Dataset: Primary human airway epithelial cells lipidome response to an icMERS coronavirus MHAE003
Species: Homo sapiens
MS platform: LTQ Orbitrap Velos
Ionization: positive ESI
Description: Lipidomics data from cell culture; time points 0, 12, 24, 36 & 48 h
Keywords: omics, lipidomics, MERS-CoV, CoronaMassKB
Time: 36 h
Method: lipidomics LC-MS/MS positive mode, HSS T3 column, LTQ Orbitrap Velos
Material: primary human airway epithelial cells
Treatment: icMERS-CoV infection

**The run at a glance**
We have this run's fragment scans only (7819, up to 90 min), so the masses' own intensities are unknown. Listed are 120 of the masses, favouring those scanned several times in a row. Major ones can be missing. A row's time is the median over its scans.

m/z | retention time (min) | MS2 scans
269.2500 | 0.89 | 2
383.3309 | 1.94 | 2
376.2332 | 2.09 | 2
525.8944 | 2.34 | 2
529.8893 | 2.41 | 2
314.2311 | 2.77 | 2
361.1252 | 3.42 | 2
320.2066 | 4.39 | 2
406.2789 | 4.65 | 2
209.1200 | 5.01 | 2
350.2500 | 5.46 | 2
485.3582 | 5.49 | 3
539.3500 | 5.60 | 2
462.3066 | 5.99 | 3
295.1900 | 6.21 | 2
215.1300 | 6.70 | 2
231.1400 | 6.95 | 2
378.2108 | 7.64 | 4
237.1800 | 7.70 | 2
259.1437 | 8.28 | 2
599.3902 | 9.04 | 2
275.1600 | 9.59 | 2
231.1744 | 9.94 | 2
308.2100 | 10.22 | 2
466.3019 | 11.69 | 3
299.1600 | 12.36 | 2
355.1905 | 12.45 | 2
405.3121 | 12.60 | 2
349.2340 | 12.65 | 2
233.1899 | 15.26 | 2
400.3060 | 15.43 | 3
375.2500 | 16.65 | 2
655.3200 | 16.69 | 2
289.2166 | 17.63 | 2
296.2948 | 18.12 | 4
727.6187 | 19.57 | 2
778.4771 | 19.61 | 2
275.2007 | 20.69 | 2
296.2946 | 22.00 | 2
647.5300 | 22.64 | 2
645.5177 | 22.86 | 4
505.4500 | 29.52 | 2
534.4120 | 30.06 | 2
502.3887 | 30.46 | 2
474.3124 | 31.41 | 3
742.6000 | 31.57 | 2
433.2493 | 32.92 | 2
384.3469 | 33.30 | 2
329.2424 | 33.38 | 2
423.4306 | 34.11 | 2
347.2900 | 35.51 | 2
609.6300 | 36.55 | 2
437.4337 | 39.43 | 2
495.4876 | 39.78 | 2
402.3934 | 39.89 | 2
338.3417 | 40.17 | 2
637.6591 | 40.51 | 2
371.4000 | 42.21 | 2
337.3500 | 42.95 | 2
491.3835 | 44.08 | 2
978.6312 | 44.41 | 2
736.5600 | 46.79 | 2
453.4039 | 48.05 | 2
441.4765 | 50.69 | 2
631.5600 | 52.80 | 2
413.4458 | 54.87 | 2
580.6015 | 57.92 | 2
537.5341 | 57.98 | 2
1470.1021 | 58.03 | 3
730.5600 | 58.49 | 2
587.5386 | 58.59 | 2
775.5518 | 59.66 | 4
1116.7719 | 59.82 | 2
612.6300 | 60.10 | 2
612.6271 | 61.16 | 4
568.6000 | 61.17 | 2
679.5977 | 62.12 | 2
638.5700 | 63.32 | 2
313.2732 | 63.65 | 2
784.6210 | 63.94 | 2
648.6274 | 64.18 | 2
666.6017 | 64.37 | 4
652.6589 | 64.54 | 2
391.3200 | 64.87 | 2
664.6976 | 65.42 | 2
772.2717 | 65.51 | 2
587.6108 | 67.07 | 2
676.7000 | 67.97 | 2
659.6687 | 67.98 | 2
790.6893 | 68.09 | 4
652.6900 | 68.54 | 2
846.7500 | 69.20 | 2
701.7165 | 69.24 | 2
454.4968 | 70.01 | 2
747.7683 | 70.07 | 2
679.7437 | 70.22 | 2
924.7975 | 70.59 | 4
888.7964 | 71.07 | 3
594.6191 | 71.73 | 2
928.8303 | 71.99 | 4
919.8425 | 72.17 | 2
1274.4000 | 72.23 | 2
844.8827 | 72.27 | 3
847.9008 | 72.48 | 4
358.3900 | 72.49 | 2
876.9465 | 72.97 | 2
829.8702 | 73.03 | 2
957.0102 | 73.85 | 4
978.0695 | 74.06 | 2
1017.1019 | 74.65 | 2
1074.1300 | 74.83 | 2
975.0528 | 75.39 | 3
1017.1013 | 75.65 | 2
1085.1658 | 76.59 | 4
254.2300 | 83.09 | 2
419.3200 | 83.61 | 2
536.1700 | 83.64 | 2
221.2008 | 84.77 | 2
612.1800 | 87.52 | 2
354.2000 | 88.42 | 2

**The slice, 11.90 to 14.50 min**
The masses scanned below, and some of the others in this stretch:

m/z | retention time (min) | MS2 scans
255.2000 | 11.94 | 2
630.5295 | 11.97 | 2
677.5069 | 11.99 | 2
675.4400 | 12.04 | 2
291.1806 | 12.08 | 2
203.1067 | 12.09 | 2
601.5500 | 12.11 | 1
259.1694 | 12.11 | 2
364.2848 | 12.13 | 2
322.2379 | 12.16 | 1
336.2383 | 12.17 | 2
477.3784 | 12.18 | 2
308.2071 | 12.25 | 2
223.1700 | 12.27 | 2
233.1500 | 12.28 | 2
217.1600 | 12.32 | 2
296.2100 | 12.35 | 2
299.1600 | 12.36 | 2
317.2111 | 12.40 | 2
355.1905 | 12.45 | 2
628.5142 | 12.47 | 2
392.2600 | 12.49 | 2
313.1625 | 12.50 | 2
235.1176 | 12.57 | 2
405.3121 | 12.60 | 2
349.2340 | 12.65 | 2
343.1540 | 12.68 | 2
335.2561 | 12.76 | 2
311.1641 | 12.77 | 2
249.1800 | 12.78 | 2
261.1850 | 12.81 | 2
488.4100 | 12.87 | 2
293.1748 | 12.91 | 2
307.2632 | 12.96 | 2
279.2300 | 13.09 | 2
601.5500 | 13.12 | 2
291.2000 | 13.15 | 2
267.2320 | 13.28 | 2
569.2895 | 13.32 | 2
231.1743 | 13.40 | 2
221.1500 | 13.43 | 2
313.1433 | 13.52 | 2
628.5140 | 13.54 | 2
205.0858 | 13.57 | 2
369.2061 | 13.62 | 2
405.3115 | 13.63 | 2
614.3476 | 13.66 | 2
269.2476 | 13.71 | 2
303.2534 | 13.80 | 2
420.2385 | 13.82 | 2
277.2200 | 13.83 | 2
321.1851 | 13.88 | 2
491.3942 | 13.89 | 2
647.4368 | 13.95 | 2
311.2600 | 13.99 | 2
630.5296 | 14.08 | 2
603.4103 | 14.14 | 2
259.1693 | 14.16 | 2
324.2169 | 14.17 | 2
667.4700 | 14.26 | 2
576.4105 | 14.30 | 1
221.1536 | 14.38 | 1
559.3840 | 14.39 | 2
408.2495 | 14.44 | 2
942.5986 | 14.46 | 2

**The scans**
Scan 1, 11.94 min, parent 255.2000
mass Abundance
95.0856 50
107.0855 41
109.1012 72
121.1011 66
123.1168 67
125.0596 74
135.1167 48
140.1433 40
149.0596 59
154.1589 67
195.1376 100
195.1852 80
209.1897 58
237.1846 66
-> No confident match or formula.

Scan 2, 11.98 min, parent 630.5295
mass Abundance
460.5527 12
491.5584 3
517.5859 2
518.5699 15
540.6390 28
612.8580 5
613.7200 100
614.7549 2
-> Reads as inorganic or metal-containing ion. This scan alone may not settle the call. Estimated probability 0.78.

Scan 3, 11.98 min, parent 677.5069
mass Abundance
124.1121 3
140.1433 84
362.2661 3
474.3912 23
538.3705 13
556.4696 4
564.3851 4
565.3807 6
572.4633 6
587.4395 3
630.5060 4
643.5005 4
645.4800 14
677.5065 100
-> Ion formula probably C37H74O8P+. This scan alone may not settle the call.

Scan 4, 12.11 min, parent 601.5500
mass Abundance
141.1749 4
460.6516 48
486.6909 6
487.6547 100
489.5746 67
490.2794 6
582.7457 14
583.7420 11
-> Reads as inorganic or metal-containing ion. Estimated probability 0.80.

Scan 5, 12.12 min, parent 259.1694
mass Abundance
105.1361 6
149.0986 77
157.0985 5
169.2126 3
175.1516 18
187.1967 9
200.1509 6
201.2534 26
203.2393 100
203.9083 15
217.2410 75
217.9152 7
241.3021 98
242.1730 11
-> Ion formula probably C17H23O2+. Another ion of the same compound would help confirm this. Some main peaks are unassigned, so the spectrum may be mixed.

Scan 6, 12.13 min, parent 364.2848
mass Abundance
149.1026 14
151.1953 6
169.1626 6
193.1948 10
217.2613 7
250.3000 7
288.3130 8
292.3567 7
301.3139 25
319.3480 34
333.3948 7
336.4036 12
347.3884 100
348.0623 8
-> The ion is C22H38NO3+. This scan alone may not settle the call.

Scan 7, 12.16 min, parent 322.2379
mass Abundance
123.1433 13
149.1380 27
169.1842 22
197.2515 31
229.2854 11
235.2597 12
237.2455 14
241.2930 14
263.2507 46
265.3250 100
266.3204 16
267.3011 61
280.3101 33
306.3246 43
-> Ion formula probably C19H32NO3+. This scan alone may not settle the call. Some main peaks are unassigned, so the spectrum may be mixed.

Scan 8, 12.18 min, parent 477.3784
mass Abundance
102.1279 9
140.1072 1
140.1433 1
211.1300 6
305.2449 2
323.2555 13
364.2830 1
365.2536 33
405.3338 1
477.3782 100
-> Fragments with one fitting formula: 102.1279 C6H16N+. Formula candidates: C27H49N4O3+ 0.29.

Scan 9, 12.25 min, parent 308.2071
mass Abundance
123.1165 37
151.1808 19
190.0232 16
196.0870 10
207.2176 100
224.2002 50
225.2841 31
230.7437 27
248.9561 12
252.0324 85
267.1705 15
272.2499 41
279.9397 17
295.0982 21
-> Ion formula probably C14H30NO6+. Another ion of the same compound would help confirm this. Some main peaks are unassigned, so the spectrum may be mixed.

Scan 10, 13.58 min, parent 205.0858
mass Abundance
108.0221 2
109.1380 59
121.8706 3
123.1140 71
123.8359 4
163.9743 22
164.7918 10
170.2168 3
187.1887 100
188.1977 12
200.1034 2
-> The ion is C12H13O3+. This scan alone may not settle the call. Some main peaks are unassigned, so the spectrum may be mixed.

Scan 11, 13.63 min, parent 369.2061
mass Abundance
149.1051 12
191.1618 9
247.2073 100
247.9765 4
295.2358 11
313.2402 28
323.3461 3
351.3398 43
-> The ion is C23H29O4+. This scan alone may not settle the call.

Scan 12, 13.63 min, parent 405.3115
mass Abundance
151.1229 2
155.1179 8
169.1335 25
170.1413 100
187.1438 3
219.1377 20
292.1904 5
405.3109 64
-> Ion formula probably C24H41N2O3+. This scan alone may not settle the call. Estimated probability 0.77.
Peak formulas, by exact mass: 405.3109 = C24H41N2O3+ precursor | 292.1904 = C17H26NO3+ | 219.1377 = C14H19O2+ | 169.1335 = C9H17N2O+ | 155.1179 = C8H15N2O+

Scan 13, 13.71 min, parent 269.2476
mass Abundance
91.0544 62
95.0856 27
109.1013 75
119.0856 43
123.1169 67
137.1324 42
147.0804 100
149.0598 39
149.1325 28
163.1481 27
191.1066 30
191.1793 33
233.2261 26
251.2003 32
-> Likely formula C17H32O2 ([M+H]+, ion C17H33O2+). This scan alone may not settle the call. Estimated probability 0.78.
Peak formulas, by exact mass: 233.2261 = C17H29+ (2 H2O lost) | 191.1793 = C14H23+ | 137.1324 = C10H17+ | 123.1169 = C9H15+ | 119.0856 = C9H11+ | 109.1013 = C8H13+ | 95.0856 = C7H11+ | 91.0544 = C7H7+

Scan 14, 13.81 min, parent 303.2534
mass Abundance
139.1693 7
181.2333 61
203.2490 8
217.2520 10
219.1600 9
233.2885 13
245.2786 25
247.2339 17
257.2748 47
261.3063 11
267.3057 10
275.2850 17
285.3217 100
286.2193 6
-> Ion formula probably C17H35O4+. This scan alone may not settle the call. Some main peaks are unassigned, so the spectrum may be mixed.

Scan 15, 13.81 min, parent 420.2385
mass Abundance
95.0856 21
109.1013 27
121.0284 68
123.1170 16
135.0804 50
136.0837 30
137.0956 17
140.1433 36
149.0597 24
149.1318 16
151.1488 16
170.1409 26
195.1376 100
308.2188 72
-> Fragments with one fitting formula: 151.1488 C11H19+, 140.1433 C9H18N+, 123.1170 C9H15+, 109.1013 C8H13+, 95.0856 C7H11+.

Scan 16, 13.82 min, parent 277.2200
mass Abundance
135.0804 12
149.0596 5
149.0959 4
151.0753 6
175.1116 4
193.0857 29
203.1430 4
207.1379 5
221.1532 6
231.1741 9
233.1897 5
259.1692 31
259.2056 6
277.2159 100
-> Not annotated.

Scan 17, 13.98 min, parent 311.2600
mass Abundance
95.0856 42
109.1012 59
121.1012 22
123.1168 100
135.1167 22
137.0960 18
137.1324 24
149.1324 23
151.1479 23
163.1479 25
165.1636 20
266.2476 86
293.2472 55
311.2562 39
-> Ion formula probably C19H35O3+. Estimated probability 0.74.
Peak formulas, by exact mass: 311.2562 = C19H35O3+ precursor | 293.2472 = C19H33O2+ (H2O lost) | 165.1636 = C12H21+ | 163.1479 = C12H19+ | 151.1479 = C11H19+ | 149.1324 = C11H17+ | 137.1324 = C10H17+ | 137.0960 = C9H13O+ | 135.1167 = C10H15+ | 123.1168 = C9H15+ | 121.1012 = C9H13+ | 109.1012 = C8H13+ | 95.0856 = C7H11+

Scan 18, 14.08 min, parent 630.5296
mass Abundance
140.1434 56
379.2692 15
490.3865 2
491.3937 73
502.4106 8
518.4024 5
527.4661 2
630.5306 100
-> Formula candidates: C36H72NO7+ 0.80. Under C36H72NO7+: assigned product ions: 518.4024 C28H56NO7+, 502.4106 C28H56NO6+, 491.3937 C27H55O7+, 379.2692 C19H39O7+, 140.1434 C9H18N+.

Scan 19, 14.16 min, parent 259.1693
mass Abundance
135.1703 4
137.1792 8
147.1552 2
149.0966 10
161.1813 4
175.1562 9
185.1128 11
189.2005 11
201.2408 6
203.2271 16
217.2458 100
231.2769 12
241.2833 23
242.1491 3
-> The ion is C17H23O2+. This scan alone may not settle the call. Some main peaks are unassigned, so the spectrum may be mixed.

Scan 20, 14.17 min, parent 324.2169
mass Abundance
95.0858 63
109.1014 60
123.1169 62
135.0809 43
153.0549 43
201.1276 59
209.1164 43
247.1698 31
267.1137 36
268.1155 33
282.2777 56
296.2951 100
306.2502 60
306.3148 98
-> Ion formula probably C18H30NO4+.

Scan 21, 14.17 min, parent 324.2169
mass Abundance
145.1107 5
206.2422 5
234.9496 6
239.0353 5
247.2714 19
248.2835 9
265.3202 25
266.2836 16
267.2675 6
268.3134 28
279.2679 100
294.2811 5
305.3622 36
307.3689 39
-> Ion formula probably C18H30NO4+. This scan alone may not settle the call.

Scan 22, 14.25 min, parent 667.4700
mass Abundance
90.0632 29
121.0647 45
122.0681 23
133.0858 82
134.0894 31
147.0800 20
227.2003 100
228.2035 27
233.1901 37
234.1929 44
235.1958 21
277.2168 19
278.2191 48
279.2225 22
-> No confident match or formula.

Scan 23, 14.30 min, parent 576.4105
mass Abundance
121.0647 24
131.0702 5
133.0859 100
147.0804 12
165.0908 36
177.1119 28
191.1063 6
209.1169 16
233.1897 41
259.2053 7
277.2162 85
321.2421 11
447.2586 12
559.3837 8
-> [M+NH4]+ of C30H54O9; best candidate, uncertain: Anapoe-X-114, CC(C)(C)CC(C)(C)c1ccc(OCCOCCOCCOCCOCCOCCOCCOCCO)cc1. Estimated probability 0.61. Likely class: Benzene and substituted derivatives.
Peak formulas, by exact mass: 559.3837 = C30H55O9+ (NH3 lost) | 447.2586 = C22H39O9+ | 277.2162 = C18H29O2+ | 259.2053 = C18H27O+ | 233.1897 = C16H25O+ | 209.1169 = C12H17O3+ | 191.1063 = C12H15O2+ | 177.1119 = C8H17O4+ | 165.0908 = C10H13O2+ | 147.0804 = C10H11O+ | 133.0859 = C6H13O3+ | 131.0702 = C6H11O3+ | 121.0647 = C8H9O+
Candidates for C30H54O9 [M+NH4]+, with the chance of each: Anapoe-X-114, CC(C)(C)CC(C)(C)c1ccc(OCCOCCOCCOCCOCCOCCOCCOCCO)cc1, p=61% | other, p=39%

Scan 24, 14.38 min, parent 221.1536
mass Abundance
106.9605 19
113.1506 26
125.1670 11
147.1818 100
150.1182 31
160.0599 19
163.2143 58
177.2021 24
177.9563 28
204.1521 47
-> Ion formula probably C14H21O2+. Some main peaks are unassigned, so the spectrum may be mixed.

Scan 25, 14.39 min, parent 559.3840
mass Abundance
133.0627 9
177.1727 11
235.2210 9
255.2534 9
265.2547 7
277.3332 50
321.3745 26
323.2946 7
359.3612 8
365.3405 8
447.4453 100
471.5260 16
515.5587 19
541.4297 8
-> The ion is C30H55O9+. This scan alone may not settle the call. Some main peaks are unassigned, so the spectrum may be mixed.

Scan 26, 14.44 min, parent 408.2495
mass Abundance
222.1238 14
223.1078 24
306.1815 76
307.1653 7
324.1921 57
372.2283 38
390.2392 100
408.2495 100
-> Ion formula probably C21H34N3O5+. Estimated probability 0.83.
Peak formulas, by exact mass: 408.2495 = C21H34N3O5+ precursor | 390.2392 = C21H32N3O4+ (H2O lost) | 372.2283 = C21H30N3O3+ (2 H2O lost) | 324.1921 = C16H26N3O4+ (C5H8O lost) | 307.1653 = C16H23N2O4+ | 306.1815 = C16H24N3O3+ | 223.1078 = C11H15N2O3+ | 222.1238 = C11H16N3O2+

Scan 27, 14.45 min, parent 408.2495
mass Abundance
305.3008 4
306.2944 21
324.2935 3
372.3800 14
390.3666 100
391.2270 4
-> Ion formula probably C21H34N3O5+. This scan alone may not settle the call. Some main peaks are unassigned, so the spectrum may be mixed.

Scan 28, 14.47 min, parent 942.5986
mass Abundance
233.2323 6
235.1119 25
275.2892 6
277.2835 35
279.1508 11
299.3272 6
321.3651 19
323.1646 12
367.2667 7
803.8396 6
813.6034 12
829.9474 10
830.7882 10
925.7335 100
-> The ion is C46H88NO18+. This scan alone may not settle the call. Some main peaks are unassigned, so the spectrum may be mixed.

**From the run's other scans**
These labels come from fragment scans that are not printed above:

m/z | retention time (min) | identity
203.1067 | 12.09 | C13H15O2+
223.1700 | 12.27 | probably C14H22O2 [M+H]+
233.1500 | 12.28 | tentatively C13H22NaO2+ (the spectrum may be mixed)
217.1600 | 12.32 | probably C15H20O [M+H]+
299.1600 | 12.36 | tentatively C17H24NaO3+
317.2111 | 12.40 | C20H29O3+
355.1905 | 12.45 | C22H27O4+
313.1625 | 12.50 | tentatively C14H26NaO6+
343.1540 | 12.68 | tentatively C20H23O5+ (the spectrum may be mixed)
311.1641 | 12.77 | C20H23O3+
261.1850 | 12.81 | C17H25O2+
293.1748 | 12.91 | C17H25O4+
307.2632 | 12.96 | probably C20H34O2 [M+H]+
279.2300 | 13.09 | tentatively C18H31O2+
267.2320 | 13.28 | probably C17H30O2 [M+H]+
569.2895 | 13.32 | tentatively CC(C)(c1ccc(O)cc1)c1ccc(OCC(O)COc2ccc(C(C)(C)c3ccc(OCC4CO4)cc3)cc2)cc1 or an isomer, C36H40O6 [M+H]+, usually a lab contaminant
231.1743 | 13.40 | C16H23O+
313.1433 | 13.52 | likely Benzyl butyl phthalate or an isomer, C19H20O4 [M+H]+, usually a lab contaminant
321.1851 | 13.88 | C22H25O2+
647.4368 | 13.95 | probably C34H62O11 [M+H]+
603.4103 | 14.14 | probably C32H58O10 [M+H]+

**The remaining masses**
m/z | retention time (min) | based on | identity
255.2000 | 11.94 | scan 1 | unlabelled
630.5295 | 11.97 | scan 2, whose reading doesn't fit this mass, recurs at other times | unlabelled (perhaps background, or a peak's tail)
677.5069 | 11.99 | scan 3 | tentatively C37H74O8P+
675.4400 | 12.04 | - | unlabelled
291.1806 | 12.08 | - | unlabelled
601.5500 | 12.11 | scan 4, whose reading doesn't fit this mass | unlabelled
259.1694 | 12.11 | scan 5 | tentatively C17H23O2+ (the spectrum may be mixed)
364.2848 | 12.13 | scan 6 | probably C22H38NO3+
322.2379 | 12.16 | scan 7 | tentatively C19H32NO3+ (the spectrum may be mixed)
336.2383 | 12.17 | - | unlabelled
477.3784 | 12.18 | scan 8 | unlabelled
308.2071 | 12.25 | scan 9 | tentatively C14H30NO6+ (the spectrum may be mixed)
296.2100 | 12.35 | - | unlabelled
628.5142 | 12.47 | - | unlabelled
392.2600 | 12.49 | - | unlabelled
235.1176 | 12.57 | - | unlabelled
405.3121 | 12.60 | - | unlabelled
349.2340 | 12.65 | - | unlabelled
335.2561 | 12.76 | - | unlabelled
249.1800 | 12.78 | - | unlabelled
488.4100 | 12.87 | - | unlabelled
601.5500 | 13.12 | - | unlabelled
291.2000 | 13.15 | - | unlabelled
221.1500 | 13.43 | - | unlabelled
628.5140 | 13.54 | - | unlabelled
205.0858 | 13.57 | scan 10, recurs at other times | probably C12H13O3+ (the spectrum may be mixed) (perhaps background, or a peak's tail)
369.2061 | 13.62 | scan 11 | probably C23H29O4+
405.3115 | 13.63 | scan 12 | tentatively C24H41N2O3+
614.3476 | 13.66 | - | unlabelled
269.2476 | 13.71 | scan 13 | probably C17H32O2 [M+H]+
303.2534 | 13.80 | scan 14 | tentatively C17H35O4+ (the spectrum may be mixed)
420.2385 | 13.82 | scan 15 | unlabelled
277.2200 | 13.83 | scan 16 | unlabelled
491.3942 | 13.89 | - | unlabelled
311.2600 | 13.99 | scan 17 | tentatively C19H35O3+
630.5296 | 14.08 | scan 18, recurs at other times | unlabelled (perhaps background, or a peak's tail)
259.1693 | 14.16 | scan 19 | probably C17H23O2+ (the spectrum may be mixed)
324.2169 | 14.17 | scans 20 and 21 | tentatively C18H30NO4+
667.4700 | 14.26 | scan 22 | unlabelled
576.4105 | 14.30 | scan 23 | tentatively Anapoe-X-114, C30H54O9 [M+NH4]+, usually a lab contaminant
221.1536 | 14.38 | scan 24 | tentatively C14H21O2+ (the spectrum may be mixed)
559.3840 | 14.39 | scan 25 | probably C30H55O9+ (the spectrum may be mixed)
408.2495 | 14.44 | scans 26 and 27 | tentatively C21H34N3O5+
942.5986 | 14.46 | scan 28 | probably C46H88NO18+ (the spectrum may be mixed)